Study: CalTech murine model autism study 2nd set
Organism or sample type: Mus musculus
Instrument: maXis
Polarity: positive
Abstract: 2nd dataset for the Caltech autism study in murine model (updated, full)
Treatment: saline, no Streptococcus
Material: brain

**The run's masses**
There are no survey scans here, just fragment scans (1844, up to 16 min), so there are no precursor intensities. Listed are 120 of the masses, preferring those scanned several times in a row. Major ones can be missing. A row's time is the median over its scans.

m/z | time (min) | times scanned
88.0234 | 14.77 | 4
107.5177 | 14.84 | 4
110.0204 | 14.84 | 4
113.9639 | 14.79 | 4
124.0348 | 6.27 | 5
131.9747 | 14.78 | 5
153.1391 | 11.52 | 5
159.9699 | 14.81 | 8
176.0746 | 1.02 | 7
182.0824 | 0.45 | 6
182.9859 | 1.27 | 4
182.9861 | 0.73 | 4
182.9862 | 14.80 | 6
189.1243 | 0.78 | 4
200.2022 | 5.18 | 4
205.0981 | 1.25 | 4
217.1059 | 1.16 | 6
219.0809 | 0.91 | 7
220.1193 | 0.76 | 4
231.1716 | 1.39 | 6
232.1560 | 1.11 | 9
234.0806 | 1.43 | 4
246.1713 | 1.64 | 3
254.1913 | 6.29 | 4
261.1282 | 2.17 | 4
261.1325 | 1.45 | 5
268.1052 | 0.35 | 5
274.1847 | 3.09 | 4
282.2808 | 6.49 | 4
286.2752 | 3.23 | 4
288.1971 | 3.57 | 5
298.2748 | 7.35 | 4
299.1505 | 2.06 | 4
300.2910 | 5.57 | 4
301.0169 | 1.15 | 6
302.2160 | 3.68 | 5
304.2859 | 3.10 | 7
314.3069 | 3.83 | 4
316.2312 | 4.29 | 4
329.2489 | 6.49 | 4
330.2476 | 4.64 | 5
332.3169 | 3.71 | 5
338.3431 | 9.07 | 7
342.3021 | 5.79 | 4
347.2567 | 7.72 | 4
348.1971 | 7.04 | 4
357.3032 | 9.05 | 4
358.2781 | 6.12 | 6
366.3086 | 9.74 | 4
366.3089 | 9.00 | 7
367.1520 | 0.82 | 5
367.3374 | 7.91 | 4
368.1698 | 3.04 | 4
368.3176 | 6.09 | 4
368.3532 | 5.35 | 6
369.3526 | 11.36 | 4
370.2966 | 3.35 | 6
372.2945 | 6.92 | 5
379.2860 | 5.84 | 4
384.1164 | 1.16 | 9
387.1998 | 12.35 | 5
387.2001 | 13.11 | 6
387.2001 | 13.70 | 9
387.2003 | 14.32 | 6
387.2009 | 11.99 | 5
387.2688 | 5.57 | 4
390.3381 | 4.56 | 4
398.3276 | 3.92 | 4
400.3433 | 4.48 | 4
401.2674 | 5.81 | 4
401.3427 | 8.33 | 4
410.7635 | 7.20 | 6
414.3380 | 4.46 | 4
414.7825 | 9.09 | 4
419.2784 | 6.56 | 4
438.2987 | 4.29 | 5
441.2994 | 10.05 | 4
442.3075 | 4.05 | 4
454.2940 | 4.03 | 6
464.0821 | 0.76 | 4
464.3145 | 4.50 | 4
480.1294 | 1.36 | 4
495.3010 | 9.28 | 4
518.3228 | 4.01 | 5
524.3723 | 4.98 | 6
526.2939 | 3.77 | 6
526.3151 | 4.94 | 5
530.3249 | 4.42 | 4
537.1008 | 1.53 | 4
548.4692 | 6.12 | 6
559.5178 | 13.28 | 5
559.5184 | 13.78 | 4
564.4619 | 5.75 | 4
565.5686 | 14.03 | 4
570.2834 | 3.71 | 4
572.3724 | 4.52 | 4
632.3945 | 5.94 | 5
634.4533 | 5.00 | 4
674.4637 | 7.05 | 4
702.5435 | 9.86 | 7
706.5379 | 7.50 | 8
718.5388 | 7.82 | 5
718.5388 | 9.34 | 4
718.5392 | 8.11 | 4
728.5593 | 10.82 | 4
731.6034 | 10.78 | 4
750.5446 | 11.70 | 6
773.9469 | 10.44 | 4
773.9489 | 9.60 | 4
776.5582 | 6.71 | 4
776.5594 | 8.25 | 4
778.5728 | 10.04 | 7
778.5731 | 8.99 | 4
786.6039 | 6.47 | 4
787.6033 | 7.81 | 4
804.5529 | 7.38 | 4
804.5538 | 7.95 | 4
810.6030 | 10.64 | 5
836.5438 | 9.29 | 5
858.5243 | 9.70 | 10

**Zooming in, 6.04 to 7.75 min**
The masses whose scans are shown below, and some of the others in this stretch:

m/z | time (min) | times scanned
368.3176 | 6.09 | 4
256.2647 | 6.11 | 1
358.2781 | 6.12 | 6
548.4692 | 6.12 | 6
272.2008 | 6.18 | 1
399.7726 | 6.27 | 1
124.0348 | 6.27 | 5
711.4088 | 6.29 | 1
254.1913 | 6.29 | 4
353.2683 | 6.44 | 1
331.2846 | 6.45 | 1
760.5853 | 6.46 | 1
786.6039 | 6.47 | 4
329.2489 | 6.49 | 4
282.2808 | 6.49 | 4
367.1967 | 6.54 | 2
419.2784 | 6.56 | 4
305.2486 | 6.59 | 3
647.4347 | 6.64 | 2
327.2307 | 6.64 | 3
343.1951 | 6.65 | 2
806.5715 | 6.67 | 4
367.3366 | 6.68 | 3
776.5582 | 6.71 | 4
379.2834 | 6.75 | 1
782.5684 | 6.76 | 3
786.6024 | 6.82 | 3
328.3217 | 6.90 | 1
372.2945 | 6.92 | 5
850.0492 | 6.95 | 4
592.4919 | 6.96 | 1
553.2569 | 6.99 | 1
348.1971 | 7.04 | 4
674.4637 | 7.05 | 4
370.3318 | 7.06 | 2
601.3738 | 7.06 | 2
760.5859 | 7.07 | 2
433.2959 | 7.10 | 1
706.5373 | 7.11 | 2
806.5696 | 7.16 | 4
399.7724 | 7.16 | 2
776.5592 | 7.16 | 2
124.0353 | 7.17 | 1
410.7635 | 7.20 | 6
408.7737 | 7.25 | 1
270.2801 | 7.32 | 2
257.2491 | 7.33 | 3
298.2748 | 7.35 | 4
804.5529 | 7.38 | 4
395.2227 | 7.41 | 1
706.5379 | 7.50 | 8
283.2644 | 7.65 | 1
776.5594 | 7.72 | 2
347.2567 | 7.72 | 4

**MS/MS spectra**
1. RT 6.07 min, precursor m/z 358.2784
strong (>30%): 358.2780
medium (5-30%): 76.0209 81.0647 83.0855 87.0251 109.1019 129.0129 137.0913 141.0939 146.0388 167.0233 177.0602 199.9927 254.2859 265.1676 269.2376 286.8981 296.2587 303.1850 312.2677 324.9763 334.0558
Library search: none. No confident formula. Low-mass fragments fit 109.1019 C8H13+, 83.0855 C6H11+.

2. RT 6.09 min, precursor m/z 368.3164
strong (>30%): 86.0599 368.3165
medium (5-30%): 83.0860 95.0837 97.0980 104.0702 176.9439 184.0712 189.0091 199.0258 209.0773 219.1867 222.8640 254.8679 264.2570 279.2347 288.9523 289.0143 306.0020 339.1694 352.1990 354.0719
A weak lead: FA 18:1 amide of gamma-aminobutyric acid, C22H41NO3, [M+H]+.

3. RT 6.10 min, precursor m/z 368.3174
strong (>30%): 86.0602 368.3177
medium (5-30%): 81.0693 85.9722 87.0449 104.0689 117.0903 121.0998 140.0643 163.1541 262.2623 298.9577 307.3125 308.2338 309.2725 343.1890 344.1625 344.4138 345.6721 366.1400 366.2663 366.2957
C22H42NO3+; most likely C22H41NO3 as [M+H]+. No structure assigned. Likely class: Carboxylic acids and derivatives.
Peak formulas, by exact mass:
  81.0693 = C6H9+
  86.0602 = C4H8NO+
  87.0449 = C4H7O2+
  117.0903 = C6H13O2+
  368.3177 = C22H42NO3+ (precursor)

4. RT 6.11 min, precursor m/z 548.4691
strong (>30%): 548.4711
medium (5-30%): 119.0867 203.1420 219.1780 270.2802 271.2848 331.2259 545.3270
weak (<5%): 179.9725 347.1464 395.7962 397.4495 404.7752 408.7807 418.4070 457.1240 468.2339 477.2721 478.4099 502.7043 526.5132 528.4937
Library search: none. No confident formula. Low-mass fragments fit 119.0867 C9H11+.

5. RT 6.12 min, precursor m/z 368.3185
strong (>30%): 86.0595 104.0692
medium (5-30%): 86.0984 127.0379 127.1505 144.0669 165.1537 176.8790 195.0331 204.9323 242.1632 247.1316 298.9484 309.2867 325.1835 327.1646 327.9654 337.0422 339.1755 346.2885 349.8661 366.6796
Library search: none. No confident formula. Low-mass fragments fit 86.0595 C4H8NO+.

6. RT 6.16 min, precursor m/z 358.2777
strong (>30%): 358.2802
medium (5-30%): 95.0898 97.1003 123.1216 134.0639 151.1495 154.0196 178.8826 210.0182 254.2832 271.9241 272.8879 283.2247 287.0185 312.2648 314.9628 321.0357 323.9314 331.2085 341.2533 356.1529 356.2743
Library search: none. Ranked ion formulas (unconfirmed): C20H40NO2S+ 0.25.

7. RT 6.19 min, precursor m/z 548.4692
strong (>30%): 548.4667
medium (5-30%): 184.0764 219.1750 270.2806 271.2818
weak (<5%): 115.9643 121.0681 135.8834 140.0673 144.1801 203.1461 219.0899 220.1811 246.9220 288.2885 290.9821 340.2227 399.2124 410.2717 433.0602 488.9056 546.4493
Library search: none. Ranked ion formulas (unconfirmed): C34H62NO4+ 0.31.

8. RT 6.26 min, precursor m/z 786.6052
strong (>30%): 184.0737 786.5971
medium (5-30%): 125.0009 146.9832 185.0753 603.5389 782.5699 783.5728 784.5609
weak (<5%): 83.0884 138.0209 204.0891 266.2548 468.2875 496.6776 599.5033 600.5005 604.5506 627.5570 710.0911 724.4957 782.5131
Best ion formula, uncertain: C44H85NO8P+. Likely class: Glycerophospholipids.
Peak formulas, by exact mass:
  125.0009 = C2H6O4P+
  184.0737 = C5H15NO4P+
  786.5971 = C44H85NO8P+ (precursor)

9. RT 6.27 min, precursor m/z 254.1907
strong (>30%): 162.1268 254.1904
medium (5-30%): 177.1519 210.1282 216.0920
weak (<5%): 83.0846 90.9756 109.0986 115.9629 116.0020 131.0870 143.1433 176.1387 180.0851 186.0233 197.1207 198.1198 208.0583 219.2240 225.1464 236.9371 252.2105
Best ion formula, uncertain: C18H24N+. This scan alone may not settle the call.

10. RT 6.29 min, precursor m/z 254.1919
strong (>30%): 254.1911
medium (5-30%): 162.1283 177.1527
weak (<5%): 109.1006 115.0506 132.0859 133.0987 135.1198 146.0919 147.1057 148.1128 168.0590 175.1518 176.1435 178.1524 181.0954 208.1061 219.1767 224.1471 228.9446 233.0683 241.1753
Best ion formula, uncertain: C18H24N+. This scan alone may not settle the call.

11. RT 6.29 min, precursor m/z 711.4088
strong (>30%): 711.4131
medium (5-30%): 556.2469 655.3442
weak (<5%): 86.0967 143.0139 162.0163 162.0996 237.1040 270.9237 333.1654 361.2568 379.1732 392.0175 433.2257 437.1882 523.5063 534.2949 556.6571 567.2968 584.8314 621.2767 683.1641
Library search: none. No confident formula. Mass differences fit C4H8 to 655.3442. Low-mass fragments fit 86.0967 C5H12N+.

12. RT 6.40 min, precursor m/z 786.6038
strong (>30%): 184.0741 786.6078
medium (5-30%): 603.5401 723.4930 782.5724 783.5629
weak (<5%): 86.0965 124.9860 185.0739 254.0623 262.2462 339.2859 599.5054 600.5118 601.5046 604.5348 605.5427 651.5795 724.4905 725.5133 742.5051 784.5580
The ion is C44H85NO8P+. Likely class: Glycerophospholipids.
Peak formulas, by exact mass:
  184.0741 = C5H15NO4P+
  786.6078 = C44H85NO8P+ (precursor)

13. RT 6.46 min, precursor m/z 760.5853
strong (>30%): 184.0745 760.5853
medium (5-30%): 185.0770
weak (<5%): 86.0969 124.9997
C42H83NO8P+; most likely C42H82NO8P as [M+H]+. No structure assigned. Likely class: Glycerophospholipids.
Peak formulas, by exact mass:
  184.0745 = C5H15NO4P+
  760.5853 = C42H83NO8P+ (precursor)

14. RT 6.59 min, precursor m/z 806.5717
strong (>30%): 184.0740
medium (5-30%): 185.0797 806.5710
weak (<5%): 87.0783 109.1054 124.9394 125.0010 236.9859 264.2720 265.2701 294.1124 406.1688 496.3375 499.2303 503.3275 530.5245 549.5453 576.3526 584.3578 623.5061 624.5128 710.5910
PC 38:6, C46H80NO8P, [M+H]+; phosphatidylcholine by its class-specific fragments. Only the total of carbons and double bonds is known.
Peak formulas, by exact mass:
  184.0740 = C5H15NO4P+
  806.5710 = C46H81NO8P+ (precursor)

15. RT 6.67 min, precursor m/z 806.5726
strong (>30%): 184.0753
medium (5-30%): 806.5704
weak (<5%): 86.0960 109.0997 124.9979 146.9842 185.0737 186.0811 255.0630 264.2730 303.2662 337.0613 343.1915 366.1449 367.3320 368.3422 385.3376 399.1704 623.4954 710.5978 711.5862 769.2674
Level 3: PC 38:6 | C46H80NO8P | [M+H]+. Only the total of carbons and double bonds is known.
Peak formulas, by exact mass:
  184.0753 = C12H10NO+
  806.5704 = C46H81NO8P+ (precursor)

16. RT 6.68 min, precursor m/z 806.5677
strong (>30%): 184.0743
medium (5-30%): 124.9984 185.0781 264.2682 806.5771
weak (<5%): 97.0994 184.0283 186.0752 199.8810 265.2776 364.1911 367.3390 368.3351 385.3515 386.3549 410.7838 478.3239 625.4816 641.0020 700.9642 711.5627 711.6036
Level 3: PC 38:6 | C46H80NO8P | [M+H]+.
Peak formulas, by exact mass:
  184.0743 = C5H15NO4P+
  264.2682 = C18H34N+
  806.5771 = C46H81NO8P+ (precursor)

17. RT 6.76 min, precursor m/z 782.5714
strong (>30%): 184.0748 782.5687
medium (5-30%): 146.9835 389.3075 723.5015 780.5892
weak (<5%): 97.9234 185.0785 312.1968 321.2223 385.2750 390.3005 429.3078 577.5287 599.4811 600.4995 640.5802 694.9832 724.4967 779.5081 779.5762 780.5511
The ion is C42H82NNaO8P+. Likely class: Glycerophospholipids.
Peak formulas, by exact mass:
  146.9835 = C4H4O4P+
  389.3075 = C25H41O3+
  782.5687 = C42H82NNaO8P+ (precursor)

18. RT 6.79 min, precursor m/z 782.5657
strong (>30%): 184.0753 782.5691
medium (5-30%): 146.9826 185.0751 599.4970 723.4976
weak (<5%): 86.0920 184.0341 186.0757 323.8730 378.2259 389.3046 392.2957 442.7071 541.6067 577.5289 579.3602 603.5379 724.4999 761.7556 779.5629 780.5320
The ion is C42H82NNaO8P+. Likely class: Glycerophospholipids.
Peak formulas, by exact mass:
  146.9826 = C2H5NaO4P+
  184.0753 = C12H10NO+
  392.2957 = C27H38NO+
  723.4976 = C39H73NaO8P+ (C3H9N lost)
  782.5691 = C42H82NNaO8P+ (precursor)

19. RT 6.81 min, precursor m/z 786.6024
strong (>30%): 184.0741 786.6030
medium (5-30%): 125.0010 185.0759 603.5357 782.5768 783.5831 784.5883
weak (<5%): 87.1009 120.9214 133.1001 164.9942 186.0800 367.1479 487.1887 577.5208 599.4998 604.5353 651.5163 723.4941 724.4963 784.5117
[M+H]+ of PC 36:2, C44H84NO8P (rule-based lipid annotation). Only the total of carbons and double bonds is known.
Peak formulas, by exact mass:
  125.0010 = C2H6O4P+
  184.0741 = C5H15NO4P+
  603.5357 = C39H71O4+
  786.6030 = C44H85NO8P+ (precursor)

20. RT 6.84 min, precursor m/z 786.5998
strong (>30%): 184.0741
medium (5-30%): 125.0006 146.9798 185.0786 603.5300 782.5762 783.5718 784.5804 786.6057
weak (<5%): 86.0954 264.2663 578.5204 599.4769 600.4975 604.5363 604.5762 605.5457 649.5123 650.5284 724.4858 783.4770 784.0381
The ion is C44H85NO8P+. Likely class: Glycerophospholipids.
Peak formulas, by exact mass:
  125.0006 = C2H6O4P+
  184.0741 = C5H15NO4P+
  786.6057 = C44H85NO8P+ (precursor)

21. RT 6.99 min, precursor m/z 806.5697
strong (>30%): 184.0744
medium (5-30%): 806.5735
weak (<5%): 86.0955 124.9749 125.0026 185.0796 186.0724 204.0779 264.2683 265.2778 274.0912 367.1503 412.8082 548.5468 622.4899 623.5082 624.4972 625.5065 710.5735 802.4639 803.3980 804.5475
Lipid: PC 38:6 (C46H80NO8P, [M+H]+).
Peak formulas, by exact mass:
  184.0744 = C5H15NO4P+
  264.2683 = C18H34N+
  806.5735 = C46H81NO8P+ (precursor)

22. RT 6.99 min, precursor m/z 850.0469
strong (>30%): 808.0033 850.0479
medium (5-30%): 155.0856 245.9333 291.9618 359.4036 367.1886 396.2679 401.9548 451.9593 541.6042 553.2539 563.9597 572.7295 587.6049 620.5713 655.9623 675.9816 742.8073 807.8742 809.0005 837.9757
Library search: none. No confident formula. Mass differences fit C3H6 to 808.0033. Low-mass fragments fit 155.0856 C12H11+.

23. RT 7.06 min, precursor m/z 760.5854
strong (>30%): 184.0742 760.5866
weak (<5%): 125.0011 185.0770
C42H83NO8P+; most likely C42H82NO8P as [M+H]+. No structure assigned. Likely class: Glycerophospholipids.
Peak formulas, by exact mass:
  184.0742 = C5H15NO4P+
  760.5866 = C42H83NO8P+ (precursor)

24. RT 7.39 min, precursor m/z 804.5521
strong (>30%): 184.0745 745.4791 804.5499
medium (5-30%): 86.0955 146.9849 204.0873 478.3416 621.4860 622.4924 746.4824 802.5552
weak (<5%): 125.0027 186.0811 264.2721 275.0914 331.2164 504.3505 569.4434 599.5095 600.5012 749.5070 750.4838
The ion is C44H80NNaO8P+. Likely class: Glycerophospholipids.
Peak formulas, by exact mass:
  146.9849 = C4H4O4P+
  204.0873 = C8H14NO5+
  275.0914 = C15H15O5+
  478.3416 = C26H50NNaO3P+
  622.4924 = C35H70NNaO4P+
  745.4791 = C41H71NaO8P+ (C3H9N lost)
  804.5499 = C44H80NNaO8P+ (precursor)

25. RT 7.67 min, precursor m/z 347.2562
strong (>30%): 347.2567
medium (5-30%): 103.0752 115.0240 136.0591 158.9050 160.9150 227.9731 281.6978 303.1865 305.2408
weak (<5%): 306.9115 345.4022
Best ion formula, uncertain: C20H36NaO3+. This ion alone may not settle the call.

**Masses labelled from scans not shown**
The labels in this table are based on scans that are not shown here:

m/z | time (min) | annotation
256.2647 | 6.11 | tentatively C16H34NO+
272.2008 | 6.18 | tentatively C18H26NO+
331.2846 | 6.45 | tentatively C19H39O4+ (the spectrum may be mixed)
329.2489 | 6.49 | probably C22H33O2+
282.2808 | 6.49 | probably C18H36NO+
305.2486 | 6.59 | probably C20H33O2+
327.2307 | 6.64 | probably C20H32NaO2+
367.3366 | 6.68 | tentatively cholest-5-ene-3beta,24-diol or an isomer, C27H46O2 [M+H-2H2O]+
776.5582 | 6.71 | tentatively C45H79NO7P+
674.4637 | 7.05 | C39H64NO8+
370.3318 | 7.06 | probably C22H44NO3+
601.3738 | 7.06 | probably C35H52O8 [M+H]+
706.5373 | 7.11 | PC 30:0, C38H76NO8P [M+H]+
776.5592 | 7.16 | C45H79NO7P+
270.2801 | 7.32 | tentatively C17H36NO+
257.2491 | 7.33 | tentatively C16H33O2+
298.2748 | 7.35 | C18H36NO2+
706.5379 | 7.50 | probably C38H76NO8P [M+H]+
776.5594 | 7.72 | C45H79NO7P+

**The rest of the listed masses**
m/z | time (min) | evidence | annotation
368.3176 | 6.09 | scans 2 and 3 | tentatively FA 18:1 amide of gamma-aminobutyric acid, C22H41NO3 [M+H]+
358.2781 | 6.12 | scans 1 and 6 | not assigned
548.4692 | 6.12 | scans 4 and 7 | not assigned
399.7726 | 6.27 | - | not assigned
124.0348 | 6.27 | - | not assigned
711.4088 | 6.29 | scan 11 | not assigned
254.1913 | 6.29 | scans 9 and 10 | tentatively C18H24N+
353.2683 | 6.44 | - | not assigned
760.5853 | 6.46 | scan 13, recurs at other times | probably C42H82NO8P [M+H]+ (perhaps background, or a peak's tail)
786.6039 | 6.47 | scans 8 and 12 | tentatively C44H85NO8P+
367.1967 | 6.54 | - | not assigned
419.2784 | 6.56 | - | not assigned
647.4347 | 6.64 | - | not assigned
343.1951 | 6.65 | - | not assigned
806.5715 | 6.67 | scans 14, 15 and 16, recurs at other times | PC 38:6, C46H80NO8P [M+H]+ (perhaps background, or a peak's tail)
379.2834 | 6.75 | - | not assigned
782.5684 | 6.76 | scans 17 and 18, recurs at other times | C42H82NNaO8P+ (perhaps background, or a peak's tail)
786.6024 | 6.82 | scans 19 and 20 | PC 36:2, C44H84NO8P [M+H]+
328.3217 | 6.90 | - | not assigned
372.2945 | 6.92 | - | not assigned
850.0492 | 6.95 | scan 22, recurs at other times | not assigned (perhaps background, or a peak's tail)
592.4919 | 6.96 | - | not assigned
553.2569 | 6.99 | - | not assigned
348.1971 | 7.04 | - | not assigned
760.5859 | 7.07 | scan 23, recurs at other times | probably C42H82NO8P [M+H]+ (perhaps background, or a peak's tail)
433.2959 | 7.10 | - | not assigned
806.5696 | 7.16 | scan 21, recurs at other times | PC 38:6, C46H80NO8P [M+H]+ (perhaps background, or a peak's tail)
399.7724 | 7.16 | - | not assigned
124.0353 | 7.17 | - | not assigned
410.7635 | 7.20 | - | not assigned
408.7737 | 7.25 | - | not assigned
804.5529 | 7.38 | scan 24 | C44H80NNaO8P+
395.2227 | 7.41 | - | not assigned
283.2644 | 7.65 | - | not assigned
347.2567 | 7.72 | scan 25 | tentatively C20H36NaO3+